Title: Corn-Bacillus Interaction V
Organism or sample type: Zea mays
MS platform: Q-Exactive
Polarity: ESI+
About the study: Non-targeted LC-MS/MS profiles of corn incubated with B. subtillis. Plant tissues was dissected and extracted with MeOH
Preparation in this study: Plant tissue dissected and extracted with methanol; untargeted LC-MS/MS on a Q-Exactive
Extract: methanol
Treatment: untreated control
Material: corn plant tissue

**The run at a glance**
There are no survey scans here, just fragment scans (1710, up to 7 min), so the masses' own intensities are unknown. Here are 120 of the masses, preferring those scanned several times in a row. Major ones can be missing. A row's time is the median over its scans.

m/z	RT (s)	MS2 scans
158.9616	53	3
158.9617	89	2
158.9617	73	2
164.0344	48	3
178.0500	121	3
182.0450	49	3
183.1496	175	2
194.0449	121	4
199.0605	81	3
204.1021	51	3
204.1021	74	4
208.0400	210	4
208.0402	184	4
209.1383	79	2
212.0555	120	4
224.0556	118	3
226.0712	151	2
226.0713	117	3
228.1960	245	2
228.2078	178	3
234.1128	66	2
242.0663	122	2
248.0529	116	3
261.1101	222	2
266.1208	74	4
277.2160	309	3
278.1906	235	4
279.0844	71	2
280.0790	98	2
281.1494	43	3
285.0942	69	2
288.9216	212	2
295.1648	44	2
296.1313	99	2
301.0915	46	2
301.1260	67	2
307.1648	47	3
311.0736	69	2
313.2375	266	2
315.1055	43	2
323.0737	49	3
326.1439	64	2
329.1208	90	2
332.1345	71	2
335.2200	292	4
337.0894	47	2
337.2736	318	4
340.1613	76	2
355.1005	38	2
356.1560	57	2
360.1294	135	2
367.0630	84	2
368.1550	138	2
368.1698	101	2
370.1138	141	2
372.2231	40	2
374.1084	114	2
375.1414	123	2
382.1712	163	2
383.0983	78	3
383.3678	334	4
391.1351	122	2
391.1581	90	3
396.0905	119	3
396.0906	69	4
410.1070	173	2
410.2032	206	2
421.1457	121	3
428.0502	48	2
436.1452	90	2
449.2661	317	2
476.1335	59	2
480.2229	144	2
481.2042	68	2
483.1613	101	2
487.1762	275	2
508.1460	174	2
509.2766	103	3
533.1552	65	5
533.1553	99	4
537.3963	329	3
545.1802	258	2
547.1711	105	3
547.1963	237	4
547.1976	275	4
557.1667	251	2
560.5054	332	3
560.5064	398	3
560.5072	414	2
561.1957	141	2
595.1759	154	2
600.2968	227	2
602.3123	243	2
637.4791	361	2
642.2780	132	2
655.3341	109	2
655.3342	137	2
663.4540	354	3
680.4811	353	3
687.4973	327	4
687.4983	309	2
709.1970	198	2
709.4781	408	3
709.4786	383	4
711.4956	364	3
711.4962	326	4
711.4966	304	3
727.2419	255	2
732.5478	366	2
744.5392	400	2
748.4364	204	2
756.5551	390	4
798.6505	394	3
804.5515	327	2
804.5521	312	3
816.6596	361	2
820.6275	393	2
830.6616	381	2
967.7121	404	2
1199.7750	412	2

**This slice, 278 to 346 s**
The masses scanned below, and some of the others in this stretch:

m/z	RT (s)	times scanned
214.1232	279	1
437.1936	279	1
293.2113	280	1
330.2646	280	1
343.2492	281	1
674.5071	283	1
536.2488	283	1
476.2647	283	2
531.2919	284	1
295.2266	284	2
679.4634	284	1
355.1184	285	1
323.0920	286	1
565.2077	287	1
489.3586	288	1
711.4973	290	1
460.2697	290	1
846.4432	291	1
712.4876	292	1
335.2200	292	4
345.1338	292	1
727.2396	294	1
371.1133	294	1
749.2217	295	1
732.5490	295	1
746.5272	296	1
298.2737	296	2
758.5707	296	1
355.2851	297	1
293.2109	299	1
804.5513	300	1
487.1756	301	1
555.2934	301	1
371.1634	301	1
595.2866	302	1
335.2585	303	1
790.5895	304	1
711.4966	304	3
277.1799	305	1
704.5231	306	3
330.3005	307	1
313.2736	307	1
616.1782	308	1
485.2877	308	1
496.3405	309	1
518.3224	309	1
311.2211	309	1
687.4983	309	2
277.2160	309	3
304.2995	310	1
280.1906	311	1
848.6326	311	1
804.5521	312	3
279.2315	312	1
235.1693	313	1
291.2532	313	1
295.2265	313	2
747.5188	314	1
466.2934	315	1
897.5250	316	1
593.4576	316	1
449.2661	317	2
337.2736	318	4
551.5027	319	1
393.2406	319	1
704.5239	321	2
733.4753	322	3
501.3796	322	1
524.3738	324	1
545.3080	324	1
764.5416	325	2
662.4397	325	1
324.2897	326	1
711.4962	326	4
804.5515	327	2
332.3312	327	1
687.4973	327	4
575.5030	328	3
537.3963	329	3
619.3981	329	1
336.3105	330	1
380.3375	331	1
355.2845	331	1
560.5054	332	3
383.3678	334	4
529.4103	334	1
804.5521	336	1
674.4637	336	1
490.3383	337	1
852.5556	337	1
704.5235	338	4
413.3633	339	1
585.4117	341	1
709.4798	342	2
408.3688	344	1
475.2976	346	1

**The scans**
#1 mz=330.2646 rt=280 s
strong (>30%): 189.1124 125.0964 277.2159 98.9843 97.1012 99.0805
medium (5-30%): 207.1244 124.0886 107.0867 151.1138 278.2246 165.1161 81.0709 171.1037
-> C18H36NO4+; most likely C18H32O4 as [M+NH4]+. No structure assigned. (p = 0.83).
Annotated peaks: m/z 278.2246 C18H30O2+• | m/z 277.2159 C18H29O2+ loss of 2 H2O + NH3 | m/z 189.1124 C9H17O4+ loss of C9H19N | m/z 125.0964 C8H13O+ | m/z 99.0805 C6H11O+ | m/z 97.1012 C7H13+ | m/z 81.0709 C6H9+

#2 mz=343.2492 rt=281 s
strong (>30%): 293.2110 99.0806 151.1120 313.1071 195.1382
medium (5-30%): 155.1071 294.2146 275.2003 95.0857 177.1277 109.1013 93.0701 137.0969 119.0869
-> Tentatively the lipid FA 18:2;O3 methyl ester (C19H34O5, [M+H]+). (p = 0.51).
Annotated peaks: m/z 293.2110 C18H29O3+ | m/z 275.2003 C18H27O2+ | m/z 195.1382 C12H19O2+ loss of C7H16O3 | m/z 177.1277 C12H17O+ | m/z 155.1071 C9H15O2+ loss of C10H20O3 | m/z 151.1120 C10H15O+ loss of C9H20O4 | m/z 137.0969 C9H13O+ | m/z 109.1013 C8H13+ | m/z 99.0806 C6H11O+ | m/z 95.0857 C7H11+ | m/z 93.0701 C7H9+

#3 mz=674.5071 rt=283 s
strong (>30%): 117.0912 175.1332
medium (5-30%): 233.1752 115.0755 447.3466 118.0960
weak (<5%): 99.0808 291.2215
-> Likely PPG (11), CC(O)COC(C)COC(C)COC(C)COC(C)COC(C)COC(C)COC(C)COC(C)COC(C)COC(C)CO (C33H68O12, [M+NH4]+). (p = 0.70).
Annotated peaks: m/z 233.1752 C12H25O4+ | m/z 175.1332 C9H19O3+ | m/z 117.0912 C6H13O2+ | m/z 115.0755 C6H11O2+ | m/z 99.0808 C6H11O+
Structure candidates for C33H68O12 [M+NH4]+, most likely first: 0.70 PPG (11), CC(O)COC(C)COC(C)COC(C)COC(C)COC(C)COC(C)COC(C)COC(C)COC(C)COC(C)CO | 0.30 none of these

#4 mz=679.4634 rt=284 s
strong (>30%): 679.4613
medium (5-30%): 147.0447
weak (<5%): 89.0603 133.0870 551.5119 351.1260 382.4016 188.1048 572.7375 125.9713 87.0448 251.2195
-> Elutes with scan 3, and together they fit one molecule, C33H68O12, as [M+NH4]+ there and [M+Na]+ here. [M+Na]+ of C33H68O12; best candidate, uncertain: PPG (11), CC(O)COC(C)COC(C)COC(C)COC(C)COC(C)COC(C)COC(C)COC(C)COC(C)COC(C)CO. This ion alone may not settle the call. (p = 0.63).
Annotated peaks: m/z 679.4613 precursor | m/z 351.1260 C12H24NaO10+ | m/z 147.0447 C9H7O2+ | m/z 133.0870 C6H13O3+ | m/z 89.0603 C4H9O2+ | m/z 87.0448 C4H7O2+

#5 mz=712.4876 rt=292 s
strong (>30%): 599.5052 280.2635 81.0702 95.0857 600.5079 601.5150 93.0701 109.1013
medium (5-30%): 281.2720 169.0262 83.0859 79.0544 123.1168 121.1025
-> By mass alone: 123.1168 C9H15+, 109.1013 C8H13+, 95.0857 C7H11+, 93.0701 C7H9+, 83.0859 C6H11+, 81.0702 C6H9+, 79.0544 C6H7+.

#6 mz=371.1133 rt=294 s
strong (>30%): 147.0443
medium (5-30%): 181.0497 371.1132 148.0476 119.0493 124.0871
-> C20H19O7+; most likely C20H18O7 as [M+H]+. No structure assigned. (p = 0.75).
Annotated peaks: m/z 371.1132 precursor | m/z 181.0497 C9H9O4+ loss of C11H10O3 | m/z 147.0443 C9H7O2+ | m/z 119.0493 C8H7O+
Structure candidates for C20H18O7 [M+H]+, most likely first: 0.11 COc1cc(C=CC(=O)OC(=O)C=Cc2ccc(O)cc2)cc(OC)c1O | 0.05 COc1cc(C=CC(=O)Oc2ccc(C=CC(=O)O)cc2)cc(OC)c1O (in silico) | 0.03 COc1cc(C=CC(=O)O)cc(OC)c1OC(=O)C=Cc1ccc(O)cc1 (in silico) | 0.81 none of these

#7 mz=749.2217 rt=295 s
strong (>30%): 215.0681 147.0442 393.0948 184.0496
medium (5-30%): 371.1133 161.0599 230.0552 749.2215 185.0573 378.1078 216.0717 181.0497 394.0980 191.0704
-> C40H38NaO13+; most likely C40H38O13 as [M+Na]+. No structure assigned. (p = 0.81).
Annotated peaks: m/z 749.2215 precursor | m/z 393.0948 C20H18NaO7+ | m/z 378.1078 C20H19NaO6+• | m/z 371.1133 C20H19O7+ | m/z 230.0552 C11H11NaO4+• | m/z 215.0681 C11H12NaO3+ | m/z 191.0704 C11H11O3+ | m/z 185.0573 C10H10NaO2+ | m/z 184.0496 C10H9NaO2+• | m/z 181.0497 C9H9O4+ | m/z 161.0599 C10H9O2+ | m/z 147.0442 C9H7O2+

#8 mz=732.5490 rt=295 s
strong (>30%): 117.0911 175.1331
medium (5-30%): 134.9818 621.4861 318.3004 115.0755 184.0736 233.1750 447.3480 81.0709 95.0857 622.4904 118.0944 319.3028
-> [M+NH4]+ of C36H74O13; best candidate, uncertain: PPG (12), CC(O)COC(C)COC(C)COC(C)COC(C)COC(C)COC(C)COC(C)COC(C)COC(C)COC(C)COC(C)CO. (p = 0.63). Class: Organooxygen compounds. A better scan would help confirm this.
Annotated peaks: m/z 318.3004 C18H40NO3+ | m/z 233.1750 C12H25O4+ | m/z 175.1331 C9H19O3+ | m/z 117.0911 C6H13O2+ | m/z 115.0755 C6H11O2+ | m/z 95.0857 C7H11+ | m/z 81.0709 C6H9+
Structure candidates for C36H74O13 [M+NH4]+, most likely first: 0.63 PPG (12), CC(O)COC(C)COC(C)COC(C)COC(C)COC(C)COC(C)COC(C)COC(C)COC(C)COC(C)COC(C)CO | 0.04 OCCCOCCCOCCCOCCCOCCCOCCCOCCCOCCCOCCCOCCCOCCCOCCCO | 0.33 none of these

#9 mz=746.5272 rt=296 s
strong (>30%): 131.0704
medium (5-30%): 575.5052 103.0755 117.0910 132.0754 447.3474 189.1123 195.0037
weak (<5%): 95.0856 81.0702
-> Best ion formula, uncertain: C36H76NO14+. A better scan would help confirm this. (p = 0.81).
Annotated peaks: m/z 189.1123 C9H17O4+ | m/z 131.0704 C6H11O3+ | m/z 117.0910 C6H13O2+ | m/z 103.0755 C5H11O2+ | m/z 95.0856 C7H11+ | m/z 81.0702 C6H9+
Structure candidates for C36H72O14 [M+NH4]+, most likely first: 0.07 CC(O)COC(C)COC(C)COC(C)COC(C)COC(C)COC(C)COC(C)COC(C)COC(C)COC(C)COC(C)C(=O)O (in silico) | 0.03 CC(O)COC(C)COC(C)COC(C)COC(C)COC(C)COC(C)COC(C)COC(C)COC(C)COC(C)COCCC(=O)O | 0.90 none of these

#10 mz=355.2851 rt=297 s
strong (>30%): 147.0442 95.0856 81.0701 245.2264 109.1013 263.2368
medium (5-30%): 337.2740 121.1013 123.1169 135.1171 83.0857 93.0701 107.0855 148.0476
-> Composition C21H39O4+; not identified further. (p = 1.00). Class: Fatty Acyls.
Annotated peaks: m/z 337.2740 C21H37O3+ loss of H2O | m/z 263.2368 C18H31O+ loss of C3H8O3 | m/z 245.2264 C18H29+ | m/z 135.1171 C10H15+ | m/z 123.1169 C9H15+ | m/z 121.1013 C9H13+ | m/z 109.1013 C8H13+ | m/z 107.0855 C8H11+ | m/z 95.0856 C7H11+ | m/z 93.0701 C7H9+ | m/z 83.0857 C6H11+ | m/z 81.0701 C6H9+

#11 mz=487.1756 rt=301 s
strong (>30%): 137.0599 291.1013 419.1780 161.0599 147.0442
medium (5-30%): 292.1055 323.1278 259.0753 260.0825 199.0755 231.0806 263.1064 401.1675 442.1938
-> C29H27O7+; most likely C29H26O7 as [M+H]+. No structure assigned. (p = 0.87).
Annotated peaks: m/z 323.1278 C20H19O4+ loss of C9H8O3 | m/z 291.1013 C19H15O3+ loss of C10H12O4 | m/z 263.1064 C18H15O2+ | m/z 260.0825 C18H12O2+• | m/z 259.0753 C18H11O2+ | m/z 231.0806 C17H11O+ | m/z 199.0755 C13H11O2+ | m/z 161.0599 C10H9O2+ | m/z 147.0442 C9H7O2+ | m/z 137.0599 C8H9O2+

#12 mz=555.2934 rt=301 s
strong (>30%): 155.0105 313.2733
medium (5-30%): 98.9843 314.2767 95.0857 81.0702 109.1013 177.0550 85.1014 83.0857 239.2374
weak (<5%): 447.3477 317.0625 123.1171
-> Probably LPI 16:0, C25H49O12P, as [M+H-H2O]+. (p = 0.81).
Annotated peaks: m/z 317.0625 C9H18O10P+ | m/z 313.2733 C19H37O3+ | m/z 239.2374 C16H31O+ | m/z 177.0550 C10H9O3+ | m/z 155.0105 C3H8O5P+ | m/z 123.1171 C9H15+ | m/z 109.1013 C8H13+ | m/z 98.9843 H4O4P+ | m/z 95.0857 C7H11+ | m/z 85.1014 C6H13+ | m/z 83.0857 C6H11+ | m/z 81.0702 C6H9+

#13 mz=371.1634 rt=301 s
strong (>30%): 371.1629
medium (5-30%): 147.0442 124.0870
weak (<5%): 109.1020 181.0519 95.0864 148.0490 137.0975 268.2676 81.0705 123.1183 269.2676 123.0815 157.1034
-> By mass alone: 124.0870 C6H10N3+, 109.1020 C8H13+, 95.0864 C7H11+, 81.0705 C6H9+.

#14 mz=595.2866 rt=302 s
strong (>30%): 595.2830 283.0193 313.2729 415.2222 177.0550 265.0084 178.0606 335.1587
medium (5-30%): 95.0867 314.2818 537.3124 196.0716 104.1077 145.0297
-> Tentatively the lipid LPI 16:0 (C25H49O12P, [M+Na]+). (p = 0.66).
Annotated peaks: m/z 595.2830 precursor | m/z 415.2222 C19H37NaO6P+ loss of C6H12O6 | m/z 335.1587 C13H29NaO6P+ | m/z 313.2729 C19H37O3+ | m/z 283.0193 C6H13NaO9P+ | m/z 265.0084 C6H11NaO8P+ | m/z 177.0550 C10H9O3+

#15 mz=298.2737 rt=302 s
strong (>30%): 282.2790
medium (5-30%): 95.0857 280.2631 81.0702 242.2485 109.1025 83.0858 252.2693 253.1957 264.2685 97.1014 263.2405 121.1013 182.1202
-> Composition C18H36NO2+; not identified further.

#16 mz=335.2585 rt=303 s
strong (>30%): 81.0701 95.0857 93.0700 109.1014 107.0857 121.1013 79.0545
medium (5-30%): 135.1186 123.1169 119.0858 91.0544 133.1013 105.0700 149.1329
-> Tentative formulas, best first: C21H35O3+, score 0.83. If C21H35O3+: assigned ions: 149.1329 C11H17+, 133.1013 C10H13+, 123.1169 C9H15+, 121.1013 C9H13+, 119.0858 C9H11+, 109.1014 C8H13+, 107.0857 C8H11+, 105.0700 C8H9+, 95.0857 C7H11+, 93.0700 C7H9+, 91.0544 C7H7+, 81.0701 C6H9+, 79.0545 C6H7+.

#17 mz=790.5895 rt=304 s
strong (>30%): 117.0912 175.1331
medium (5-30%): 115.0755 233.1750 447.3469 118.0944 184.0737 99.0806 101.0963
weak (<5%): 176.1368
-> Likely CC(O)COC(C)COC(C)COC(C)COC(C)COC(C)COC(C)COC(C)COC(C)COC(C)COC(C)COC(C)COC(C)CO (C39H80O14, [M+NH4]+). (p = 0.75). Class: Organooxygen compounds.
Annotated peaks: m/z 233.1750 C12H25O4+ | m/z 175.1331 C9H19O3+ | m/z 117.0912 C6H13O2+ | m/z 115.0755 C6H11O2+ | m/z 101.0963 C6H13O+ | m/z 99.0806 C6H11O+
Structure candidates for C39H80O14 [M+NH4]+, most likely first: 0.75 CC(O)COC(C)COC(C)COC(C)COC(C)COC(C)COC(C)COC(C)COC(C)COC(C)COC(C)COC(C)COC(C)CO | 0.25 none of these

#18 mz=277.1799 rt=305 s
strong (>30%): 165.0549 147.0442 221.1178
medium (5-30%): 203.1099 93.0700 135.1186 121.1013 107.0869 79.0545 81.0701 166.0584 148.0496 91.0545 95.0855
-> Likely 3,5-Di-tert-butyl-4-hydroxycinnamic acid, (E)-, CC(C)(C)c1cc(C=CC(=O)O)cc(C(C)(C)C)c1O (C17H24O3, [M+H]+). (p = 0.70).
Annotated peaks: m/z 221.1178 C13H17O3+ from *c1cc(C=CC(=O)O)cc(C(C)(C)C)c1O | m/z 165.0549 C9H9O3+ loss of C8H16 | m/z 147.0442 C9H7O2+ coumaroyl acylium | m/z 121.1013 C9H13+ loss of C8H12O3 | m/z 95.0855 C7H11+ loss of C10H14O3 | m/z 93.0700 C7H9+ loss of C10H16O3 | m/z 91.0545 C7H7+ benzyl/tropylium | m/z 81.0701 C6H9+ loss of C11H16O3 | m/z 79.0545 C6H7+ loss of C11H18O3
Structure candidates for C17H24O3 [M+H]+, most likely first: 0.70 3,5-Di-tert-butyl-4-hydroxycinnamic acid, (E)-, CC(C)(C)c1cc(C=CC(=O)O)cc(C(C)(C)C)c1O | 0.30 none of these

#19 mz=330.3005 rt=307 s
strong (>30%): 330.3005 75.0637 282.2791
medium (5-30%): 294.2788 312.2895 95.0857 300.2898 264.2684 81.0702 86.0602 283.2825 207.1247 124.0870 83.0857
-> Composition C19H40NO3+; not identified further. (p = 0.99).
Annotated peaks: m/z 330.3005 precursor | m/z 312.2895 C19H38NO2+ loss of H2O | m/z 300.2898 C18H38NO2+ loss of CH2O | m/z 294.2788 C19H36NO+ loss of 2 H2O | m/z 282.2791 C18H36NO+ loss of CH4O2 | m/z 264.2684 C18H34N+ | m/z 95.0857 C7H11+ | m/z 86.0602 C4H8NO+ | m/z 83.0857 C6H11+ | m/z 81.0702 C6H9+

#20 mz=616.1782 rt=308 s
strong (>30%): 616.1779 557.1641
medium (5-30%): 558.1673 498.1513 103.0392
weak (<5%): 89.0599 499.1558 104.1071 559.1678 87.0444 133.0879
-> By mass alone: 104.1071 C5H14NO+, 103.0392 C4H7O3+, 89.0599 C4H9O2+, 87.0444 C4H7O2+.

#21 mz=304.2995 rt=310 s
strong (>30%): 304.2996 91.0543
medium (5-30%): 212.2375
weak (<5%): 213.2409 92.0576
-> Tentatively Benzododecinium, CCCCCCCCCCCC[N+](C)(C)Cc1ccccc1 or a related isomer (C21H38N, [M]+). (p = 0.67).
Annotated peaks: m/z 304.2996 precursor | m/z 212.2375 C14H30N+ loss of C7H8 | m/z 91.0543 C7H7+

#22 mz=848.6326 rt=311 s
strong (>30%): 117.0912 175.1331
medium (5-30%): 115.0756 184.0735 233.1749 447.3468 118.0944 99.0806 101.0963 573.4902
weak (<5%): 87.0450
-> Likely CC(O)COC(C)COC(C)COC(C)COC(C)COC(C)COC(C)COC(C)COC(C)COC(C)COC(C)COC(C)COC(C)COC(C)CO (C42H86O15, [M+NH4]+). (p = 0.77).
Annotated peaks: m/z 447.3468 C28H47O4+ | m/z 233.1749 C12H25O4+ | m/z 175.1331 C9H19O3+ | m/z 117.0912 C6H13O2+ | m/z 115.0756 C6H11O2+ | m/z 101.0963 C6H13O+ | m/z 99.0806 C6H11O+ | m/z 87.0450 C4H7O2+
Structure candidates for C42H86O15 [M+NH4]+, most likely first: 0.77 CC(O)COC(C)COC(C)COC(C)COC(C)COC(C)COC(C)COC(C)COC(C)COC(C)COC(C)COC(C)COC(C)COC(C)CO | 0.23 none of these

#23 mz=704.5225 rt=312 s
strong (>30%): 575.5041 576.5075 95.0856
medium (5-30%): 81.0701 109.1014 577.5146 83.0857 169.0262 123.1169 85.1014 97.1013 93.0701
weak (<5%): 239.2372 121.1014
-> C38H75NO8P+; most likely C38H71O8P as [M+NH4]+. No structure assigned. (p = 0.97). Class: Glycerophospholipids.
Annotated peaks: m/z 575.5041 C37H67O4+ | m/z 239.2372 C16H31O+ | m/z 169.0262 C4H10O5P+ | m/z 123.1169 C9H15+ | m/z 121.1014 C9H13+ | m/z 109.1014 C8H13+ | m/z 97.1013 C7H13+ | m/z 95.0856 C7H11+ | m/z 93.0701 C7H9+ | m/z 85.1014 C6H13+ | m/z 83.0857 C6H11+ | m/z 81.0701 C6H9+

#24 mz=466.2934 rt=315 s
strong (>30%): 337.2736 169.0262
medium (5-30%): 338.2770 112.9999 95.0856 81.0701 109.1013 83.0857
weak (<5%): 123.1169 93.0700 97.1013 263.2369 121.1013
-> Tentatively CCCCCC=CCC=CCCCCCCCC(=O)OCC(O)COP(=O)(O)OC or a related isomer (C22H41O7P, [M+NH4]+). (p = 0.52).
Annotated peaks: m/z 337.2736 C21H37O3+ | m/z 263.2369 C18H31O+ | m/z 169.0262 C4H10O5P+ | m/z 123.1169 C9H15+ | m/z 121.1013 C9H13+ | m/z 112.9999 CH6O4P+ | m/z 109.1013 C8H13+ | m/z 97.1013 C7H13+ | m/z 95.0856 C7H11+ | m/z 93.0700 C7H9+ | m/z 83.0857 C6H11+ | m/z 81.0701 C6H9+

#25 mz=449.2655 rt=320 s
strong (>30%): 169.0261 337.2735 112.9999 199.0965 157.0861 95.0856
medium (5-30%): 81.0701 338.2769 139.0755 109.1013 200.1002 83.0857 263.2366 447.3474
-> Appears at about the same time as scan 24, and together they fit one molecule, C22H41O7P, as [M+NH4]+ there and [M+H]+ here. The ion is then C22H42O7P+.
Annotated peaks: m/z 337.2735 C21H37O3+ loss of CH5O4P | m/z 263.2366 C18H31O+ loss of C4H11O6P | m/z 199.0965 C10H15O4+ | m/z 169.0261 C4H10O5P+ | m/z 157.0861 C8H13O3+ | m/z 139.0755 C8H11O2+ | m/z 112.9999 CH6O4P+ | m/z 109.1013 C8H13+ | m/z 95.0856 C7H11+ | m/z 83.0857 C6H11+ | m/z 81.0701 C6H9+
Structure candidates for C22H41O7P [M+H]+, most likely first: 0.34 CCCCCC=CCC=CCCCCCCCC(=O)OCC(O)COP(=O)(O)OC | 0.03 CCCCCC=CCC=CCCCCCCCC(=O)OC(CO)COP(=O)(O)OC (in silico) | 0.63 none of these

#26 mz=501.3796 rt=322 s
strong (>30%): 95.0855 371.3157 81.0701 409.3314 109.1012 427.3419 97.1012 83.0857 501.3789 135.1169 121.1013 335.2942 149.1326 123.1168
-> Tentative formulas, best first: C28H53O7+, score 0.88. Top candidate: [M+H]+ of C28H52O7. If C28H53O7+: fragments: 427.3419 C25H47O5+, 409.3314 C25H45O4+, 371.3157 C22H43O4+, 335.2942 C22H39O2+, 149.1326 C11H17+, 135.1169 C10H15+, 123.1168 C9H15+, 121.1013 C9H13+, 109.1012 C8H13+, 97.1012 C7H13+, 95.0855 C7H11+, 83.0857 C6H11+, 81.0701 C6H9+.

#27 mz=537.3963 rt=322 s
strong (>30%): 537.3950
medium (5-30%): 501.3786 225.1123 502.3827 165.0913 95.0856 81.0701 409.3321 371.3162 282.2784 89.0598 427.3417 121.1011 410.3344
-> Best ion formula, uncertain: C30H58NaO4S+. A better scan would help confirm this. (p = 0.74).
Annotated peaks: m/z 537.3950 precursor | m/z 427.3417 C29H47S+ | m/z 409.3321 C25H45O4+ | m/z 371.3162 C22H43O4+ loss of C8H15NaS | m/z 165.0913 C10H13O2+ | m/z 121.1011 C9H13+ | m/z 95.0856 C7H11+ | m/z 81.0701 C6H9+

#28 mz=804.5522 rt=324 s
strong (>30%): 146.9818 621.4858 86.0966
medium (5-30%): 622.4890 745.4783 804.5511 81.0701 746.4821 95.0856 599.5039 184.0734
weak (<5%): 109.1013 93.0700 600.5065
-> Tentatively the lipid PC 36:4 (C44H80NO8P, [M+Na]+). (p = 0.60).
Annotated peaks: m/z 804.5511 precursor | m/z 745.4783 C41H71NaO8P+ loss of C3H9N | m/z 146.9818 C2H5NaO4P+ | m/z 109.1013 C8H13+ | m/z 95.0856 C7H11+ | m/z 93.0700 C7H9+ | m/z 86.0966 C5H12N+ | m/z 81.0701 C6H9+

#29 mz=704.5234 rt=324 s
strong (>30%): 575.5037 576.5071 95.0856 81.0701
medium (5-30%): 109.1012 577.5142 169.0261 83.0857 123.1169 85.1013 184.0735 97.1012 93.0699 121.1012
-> C38H75NO8P+; most likely C38H71O8P as [M+NH4]+. No structure assigned. (p = 0.97).
Annotated peaks: m/z 575.5037 C37H67O4+ | m/z 184.0735 C5H15NO4P+ | m/z 169.0261 C4H10O5P+ | m/z 123.1169 C9H15+ | m/z 121.1012 C9H13+ | m/z 109.1012 C8H13+ | m/z 97.1012 C7H13+ | m/z 95.0856 C7H11+ | m/z 93.0699 C7H9+ | m/z 85.1013 C6H13+ | m/z 83.0857 C6H11+ | m/z 81.0701 C6H9+

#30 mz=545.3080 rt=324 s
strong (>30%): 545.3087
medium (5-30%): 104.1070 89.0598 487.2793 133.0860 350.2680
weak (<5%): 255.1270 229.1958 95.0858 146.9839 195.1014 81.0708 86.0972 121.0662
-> By mass alone: 133.0860 C6H13O3+, 104.1070 C5H14NO+, 95.0858 C7H11+, 89.0598 C4H9O2+, 86.0972 C5H12N+. Possible markers: 133.0860 (polyethylene glycol unit), 104.1070 (choline), 89.0598 (polyethylene glycol unit).

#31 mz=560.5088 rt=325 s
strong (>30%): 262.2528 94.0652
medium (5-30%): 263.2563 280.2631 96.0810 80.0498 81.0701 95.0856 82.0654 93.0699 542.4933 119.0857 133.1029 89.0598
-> By mass alone: 119.0857 C9H11+, 96.0810 C6H10N+, 95.0856 C7H11+, 94.0652 C6H8N+, 93.0699 C7H9+, 89.0598 C4H9O2+, 82.0654 C5H8N+, 81.0701 C6H9+, 80.0498 C5H6N+.

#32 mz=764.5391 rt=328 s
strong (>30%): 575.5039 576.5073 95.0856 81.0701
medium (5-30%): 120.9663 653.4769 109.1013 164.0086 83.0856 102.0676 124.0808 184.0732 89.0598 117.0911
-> By mass alone: 117.0911 C6H13O2+, 109.1013 C8H13+, 95.0856 C7H11+, 89.0598 C4H9O2+, 83.0856 C6H11+, 81.0701 C6H9+.

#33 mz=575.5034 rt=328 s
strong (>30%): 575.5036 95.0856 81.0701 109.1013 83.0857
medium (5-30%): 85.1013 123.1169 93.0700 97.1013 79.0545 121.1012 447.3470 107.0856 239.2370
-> Best ion formula, uncertain: C37H67O4+. This spectrum alone may not be enough to confirm it. (p = 0.64).
Annotated peaks: m/z 575.5036 precursor | m/z 447.3470 C28H47O4+ loss of C9H20 | m/z 239.2370 C16H31O+ | m/z 123.1169 C9H15+ | m/z 121.1012 C9H13+ | m/z 109.1013 C8H13+ | m/z 107.0856 C8H11+ | m/z 97.1013 C7H13+ | m/z 95.0856 C7H11+ | m/z 93.0700 C7H9+ | m/z 85.1013 C6H13+ | m/z 83.0857 C6H11+ | m/z 81.0701 C6H9+ | m/z 79.0545 C6H7+

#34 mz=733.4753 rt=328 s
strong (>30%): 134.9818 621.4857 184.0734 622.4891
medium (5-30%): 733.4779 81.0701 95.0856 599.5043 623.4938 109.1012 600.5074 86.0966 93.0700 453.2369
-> By mass alone: 109.1012 C8H13+, 95.0856 C7H11+, 93.0700 C7H9+, 86.0966 C5H12N+, 81.0701 C6H9+.

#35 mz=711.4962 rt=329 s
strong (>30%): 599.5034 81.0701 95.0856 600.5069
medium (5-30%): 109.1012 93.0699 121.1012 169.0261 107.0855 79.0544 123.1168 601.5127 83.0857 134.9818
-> Tentatively CCCCCC=CCC=CCCCCCCCC(=O)OCC(COP(=O)(O)OC)OC(=O)CCCCCCCC=CCC=CCCCCC or a related isomer (C40H71O8P, [M+H]+). (p = 0.56).
Annotated peaks: m/z 599.5034 C39H67O4+ loss of CH5O4P | m/z 169.0261 C4H10O5P+ | m/z 123.1168 C9H15+ | m/z 121.1012 C9H13+ | m/z 109.1012 C8H13+ | m/z 107.0855 C8H11+ | m/z 95.0856 C7H11+ | m/z 93.0699 C7H9+ | m/z 83.0857 C6H11+ | m/z 81.0701 C6H9+ | m/z 79.0544 C6H7+

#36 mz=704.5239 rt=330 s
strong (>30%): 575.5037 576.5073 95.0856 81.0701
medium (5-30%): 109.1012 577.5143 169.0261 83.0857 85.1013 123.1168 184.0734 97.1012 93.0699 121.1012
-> C38H75NO8P+; most likely C38H71O8P as [M+NH4]+. No structure assigned. (p = 0.97). Class: Glycerophospholipids.
Annotated peaks: m/z 575.5037 C37H67O4+ | m/z 184.0734 C5H15NO4P+ | m/z 169.0261 C4H10O5P+ | m/z 123.1168 C9H15+ | m/z 121.1012 C9H13+ | m/z 109.1012 C8H13+ | m/z 97.1012 C7H13+ | m/z 95.0856 C7H11+ | m/z 93.0699 C7H9+ | m/z 85.1013 C6H13+ | m/z 83.0857 C6H11+ | m/z 81.0701 C6H9+

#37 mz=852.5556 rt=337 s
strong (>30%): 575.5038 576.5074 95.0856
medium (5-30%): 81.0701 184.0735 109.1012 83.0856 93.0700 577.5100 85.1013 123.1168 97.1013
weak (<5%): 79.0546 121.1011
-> Best ion formula, uncertain: C43H83NO13P+. (p = 0.88).
Annotated peaks: m/z 575.5038 C37H67O4+ | m/z 184.0735 C5H15NO4P+ | m/z 123.1168 C9H15+ | m/z 121.1011 C9H13+ | m/z 109.1012 C8H13+ | m/z 97.1013 C7H13+ | m/z 95.0856 C7H11+ | m/z 93.0700 C7H9+ | m/z 85.1013 C6H13+ | m/z 83.0856 C6H11+ | m/z 81.0701 C6H9+ | m/z 79.0546 C6H7+

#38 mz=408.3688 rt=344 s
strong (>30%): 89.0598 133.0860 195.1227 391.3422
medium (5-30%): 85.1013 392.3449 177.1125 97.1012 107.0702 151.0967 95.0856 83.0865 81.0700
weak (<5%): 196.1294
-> Tentatively 2-[2-[2-(2-tetradecoxyethoxy)ethoxy]ethoxy]ethanol, CCCCCCCCCCCCCCOCCOCCOCCOCCO or a related isomer (C22H46O5, [M+NH4]+). (p = 0.69).
Annotated peaks: m/z 391.3422 C22H47O5+ loss of NH3 | m/z 195.1227 C8H19O5+ | m/z 151.0967 C6H15O4+ | m/z 107.0702 C4H11O3+ | m/z 97.1012 C7H13+ | m/z 95.0856 C7H11+ | m/z 85.1013 C6H13+ | m/z 83.0865 C6H11+ | m/z 81.0700 C6H9+

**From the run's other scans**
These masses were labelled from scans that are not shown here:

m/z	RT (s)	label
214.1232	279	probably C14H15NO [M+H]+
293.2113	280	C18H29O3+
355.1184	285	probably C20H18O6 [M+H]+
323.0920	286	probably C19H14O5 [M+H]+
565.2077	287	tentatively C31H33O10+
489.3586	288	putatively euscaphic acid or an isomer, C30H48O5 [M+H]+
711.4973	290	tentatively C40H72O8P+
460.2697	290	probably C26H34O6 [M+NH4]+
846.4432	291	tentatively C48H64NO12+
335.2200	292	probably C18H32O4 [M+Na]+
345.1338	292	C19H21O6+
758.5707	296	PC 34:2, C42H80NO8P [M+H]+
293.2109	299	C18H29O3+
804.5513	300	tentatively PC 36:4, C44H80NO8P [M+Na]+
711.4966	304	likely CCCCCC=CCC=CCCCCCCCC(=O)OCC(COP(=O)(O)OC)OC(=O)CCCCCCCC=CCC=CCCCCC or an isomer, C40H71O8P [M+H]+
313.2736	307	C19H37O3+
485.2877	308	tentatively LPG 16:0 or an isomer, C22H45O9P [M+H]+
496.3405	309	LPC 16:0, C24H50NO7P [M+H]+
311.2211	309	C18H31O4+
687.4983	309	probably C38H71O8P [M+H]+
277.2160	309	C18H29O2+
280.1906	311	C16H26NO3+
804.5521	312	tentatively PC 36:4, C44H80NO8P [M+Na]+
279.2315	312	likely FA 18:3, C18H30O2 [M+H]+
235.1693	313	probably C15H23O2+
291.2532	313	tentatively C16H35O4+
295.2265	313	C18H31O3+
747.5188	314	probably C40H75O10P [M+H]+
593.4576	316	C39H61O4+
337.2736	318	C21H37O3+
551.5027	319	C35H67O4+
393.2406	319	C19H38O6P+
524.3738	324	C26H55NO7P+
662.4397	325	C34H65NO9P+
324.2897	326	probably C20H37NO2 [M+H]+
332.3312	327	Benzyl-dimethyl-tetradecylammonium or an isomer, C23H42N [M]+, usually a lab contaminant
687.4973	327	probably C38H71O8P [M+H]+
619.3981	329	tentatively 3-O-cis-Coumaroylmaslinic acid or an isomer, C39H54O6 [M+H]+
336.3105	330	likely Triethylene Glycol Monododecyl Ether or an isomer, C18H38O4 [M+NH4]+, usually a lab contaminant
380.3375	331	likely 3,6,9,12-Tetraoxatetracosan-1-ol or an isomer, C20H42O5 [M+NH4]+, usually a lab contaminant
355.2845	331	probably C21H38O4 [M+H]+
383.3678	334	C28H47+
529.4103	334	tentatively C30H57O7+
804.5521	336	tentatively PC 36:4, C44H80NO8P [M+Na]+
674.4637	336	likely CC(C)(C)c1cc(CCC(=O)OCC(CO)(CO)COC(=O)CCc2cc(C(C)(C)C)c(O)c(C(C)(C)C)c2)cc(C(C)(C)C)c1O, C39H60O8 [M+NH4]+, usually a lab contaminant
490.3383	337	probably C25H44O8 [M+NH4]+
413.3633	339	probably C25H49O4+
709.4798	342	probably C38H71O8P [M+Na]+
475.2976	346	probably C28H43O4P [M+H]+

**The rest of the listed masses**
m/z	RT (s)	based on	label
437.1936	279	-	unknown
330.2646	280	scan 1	probably C18H32O4 [M+NH4]+
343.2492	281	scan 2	tentatively FA 18:2;O3 methyl ester, C19H34O5 [M+H]+
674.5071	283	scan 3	likely PPG (11), C33H68O12 [M+NH4]+, usually a lab contaminant
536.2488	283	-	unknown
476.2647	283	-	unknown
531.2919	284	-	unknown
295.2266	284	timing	probably [M+H-H2O]+ of the molecule that gives 330.2646 (C18H32O4)
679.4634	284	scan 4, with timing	probably [M+Na]+ of the molecule that gives 674.5071 (likely PPG (11)), usually a lab contaminant
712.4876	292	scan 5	unknown
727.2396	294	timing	probably [M+H]+ of the molecule that gives 749.2217 (C40H38O13)
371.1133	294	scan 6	probably C20H18O7 [M+H]+
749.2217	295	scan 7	probably C40H38O13 [M+Na]+
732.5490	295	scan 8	tentatively PPG (12), C36H74O13 [M+NH4]+, usually a lab contaminant
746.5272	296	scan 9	tentatively C36H76NO14+
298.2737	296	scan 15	probably C18H36NO2+
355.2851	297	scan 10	C21H39O4+
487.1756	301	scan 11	probably C29H26O7 [M+H]+
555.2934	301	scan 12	likely LPI 16:0, C25H49O12P [M+H-H2O]+
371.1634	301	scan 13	unknown
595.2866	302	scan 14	tentatively LPI 16:0, C25H49O12P [M+Na]+
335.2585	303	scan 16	unknown
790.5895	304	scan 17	likely CC(O)COC(C)COC(C)COC(C)COC(C)COC(C)COC(C)COC(C)COC(C)COC(C)COC(C)COC(C)COC(C)CO, C39H80O14 [M+NH4]+, usually a lab contaminant
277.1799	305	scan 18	likely 3,5-Di-tert-butyl-4-hydroxycinnamic acid, (E)-, C17H24O3 [M+H]+, usually a lab contaminant
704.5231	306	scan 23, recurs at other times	probably C38H71O8P [M+NH4]+ (perhaps background, or a peak's tail)
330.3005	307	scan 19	C19H40NO3+
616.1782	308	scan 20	unknown
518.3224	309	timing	probably [M+Na]+ of the molecule that gives 496.3405 (LPC 16:0)
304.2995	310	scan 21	tentatively Benzododecinium or an isomer, C21H38N [M]+, usually a lab contaminant
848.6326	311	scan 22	likely CC(O)COC(C)COC(C)COC(C)COC(C)COC(C)COC(C)COC(C)COC(C)COC(C)COC(C)COC(C)COC(C)COC(C)CO, C42H86O15 [M+NH4]+, usually a lab contaminant
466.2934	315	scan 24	tentatively CCCCCC=CCC=CCCCCCCCC(=O)OCC(O)COP(=O)(O)OC or an isomer, C22H41O7P [M+NH4]+
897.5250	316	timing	probably [2M+H]+ of the molecule that gives 466.2934 (tentatively CCCCCC=CCC=CCCCCCCCC(=O)OCC(O)COP(=O)(O)OC or an isomer)
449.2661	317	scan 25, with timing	probably [M+H]+ of the molecule that gives 466.2934 (tentatively CCCCCC=CCC=CCCCCCCCC(=O)OCC(O)COP(=O)(O)OC or an isomer)
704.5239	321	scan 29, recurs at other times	probably C38H71O8P [M+NH4]+ (perhaps background, or a peak's tail)
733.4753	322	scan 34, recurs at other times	unknown (perhaps background, or a peak's tail)
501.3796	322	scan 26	unknown
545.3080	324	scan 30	unknown
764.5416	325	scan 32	unknown
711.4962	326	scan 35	tentatively CCCCCC=CCC=CCCCCCCCC(=O)OCC(COP(=O)(O)OC)OC(=O)CCCCCCCC=CCC=CCCCCC or an isomer, C40H71O8P [M+H]+
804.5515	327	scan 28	tentatively PC 36:4, C44H80NO8P [M+Na]+
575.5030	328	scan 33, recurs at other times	tentatively C37H67O4+ (perhaps background, or a peak's tail)
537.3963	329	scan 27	tentatively C30H58NaO4S+
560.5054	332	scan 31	unknown
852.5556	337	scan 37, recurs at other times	tentatively C43H83NO13P+ (perhaps background, or a peak's tail)
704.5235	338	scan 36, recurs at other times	probably C38H71O8P [M+NH4]+ (perhaps background, or a peak's tail)
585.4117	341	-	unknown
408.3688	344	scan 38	tentatively 2-[2-[2-(2-tetradecoxyethoxy)ethoxy]ethoxy]ethanol or an isomer, C22H46O5 [M+NH4]+, usually a lab contaminant

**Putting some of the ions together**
- At 280 s, 2 masses probably come from one molecule, C18H32O4: 330.2646 [M+NH4]+ and 295.2266 [M+H-H2O]+.
- At 283 s, 2 masses probably come from one molecule, likely PPG (11) (C33H68O12), usually a lab contaminant: 674.5071 [M+NH4]+ and 679.4634 [M+Na]+.
- At 295 s, 2 masses probably come from one molecule, C40H38O13: 749.2217 [M+Na]+ and 727.2396 [M+H]+.
- At 309 s, 2 masses probably come from one molecule, LPC 16:0 (C24H50NO7P): 496.3405 [M+H]+ and 518.3224 [M+Na]+.
- At 315 s, 3 masses probably come from one molecule, tentatively CCCCCC=CCC=CCCCCCCCC(=O)OCC(O)COP(=O)(O)OC or an isomer (C22H41O7P): 466.2934 [M+NH4]+, 449.2661 [M+H]+ and 897.5250 [2M+H]+.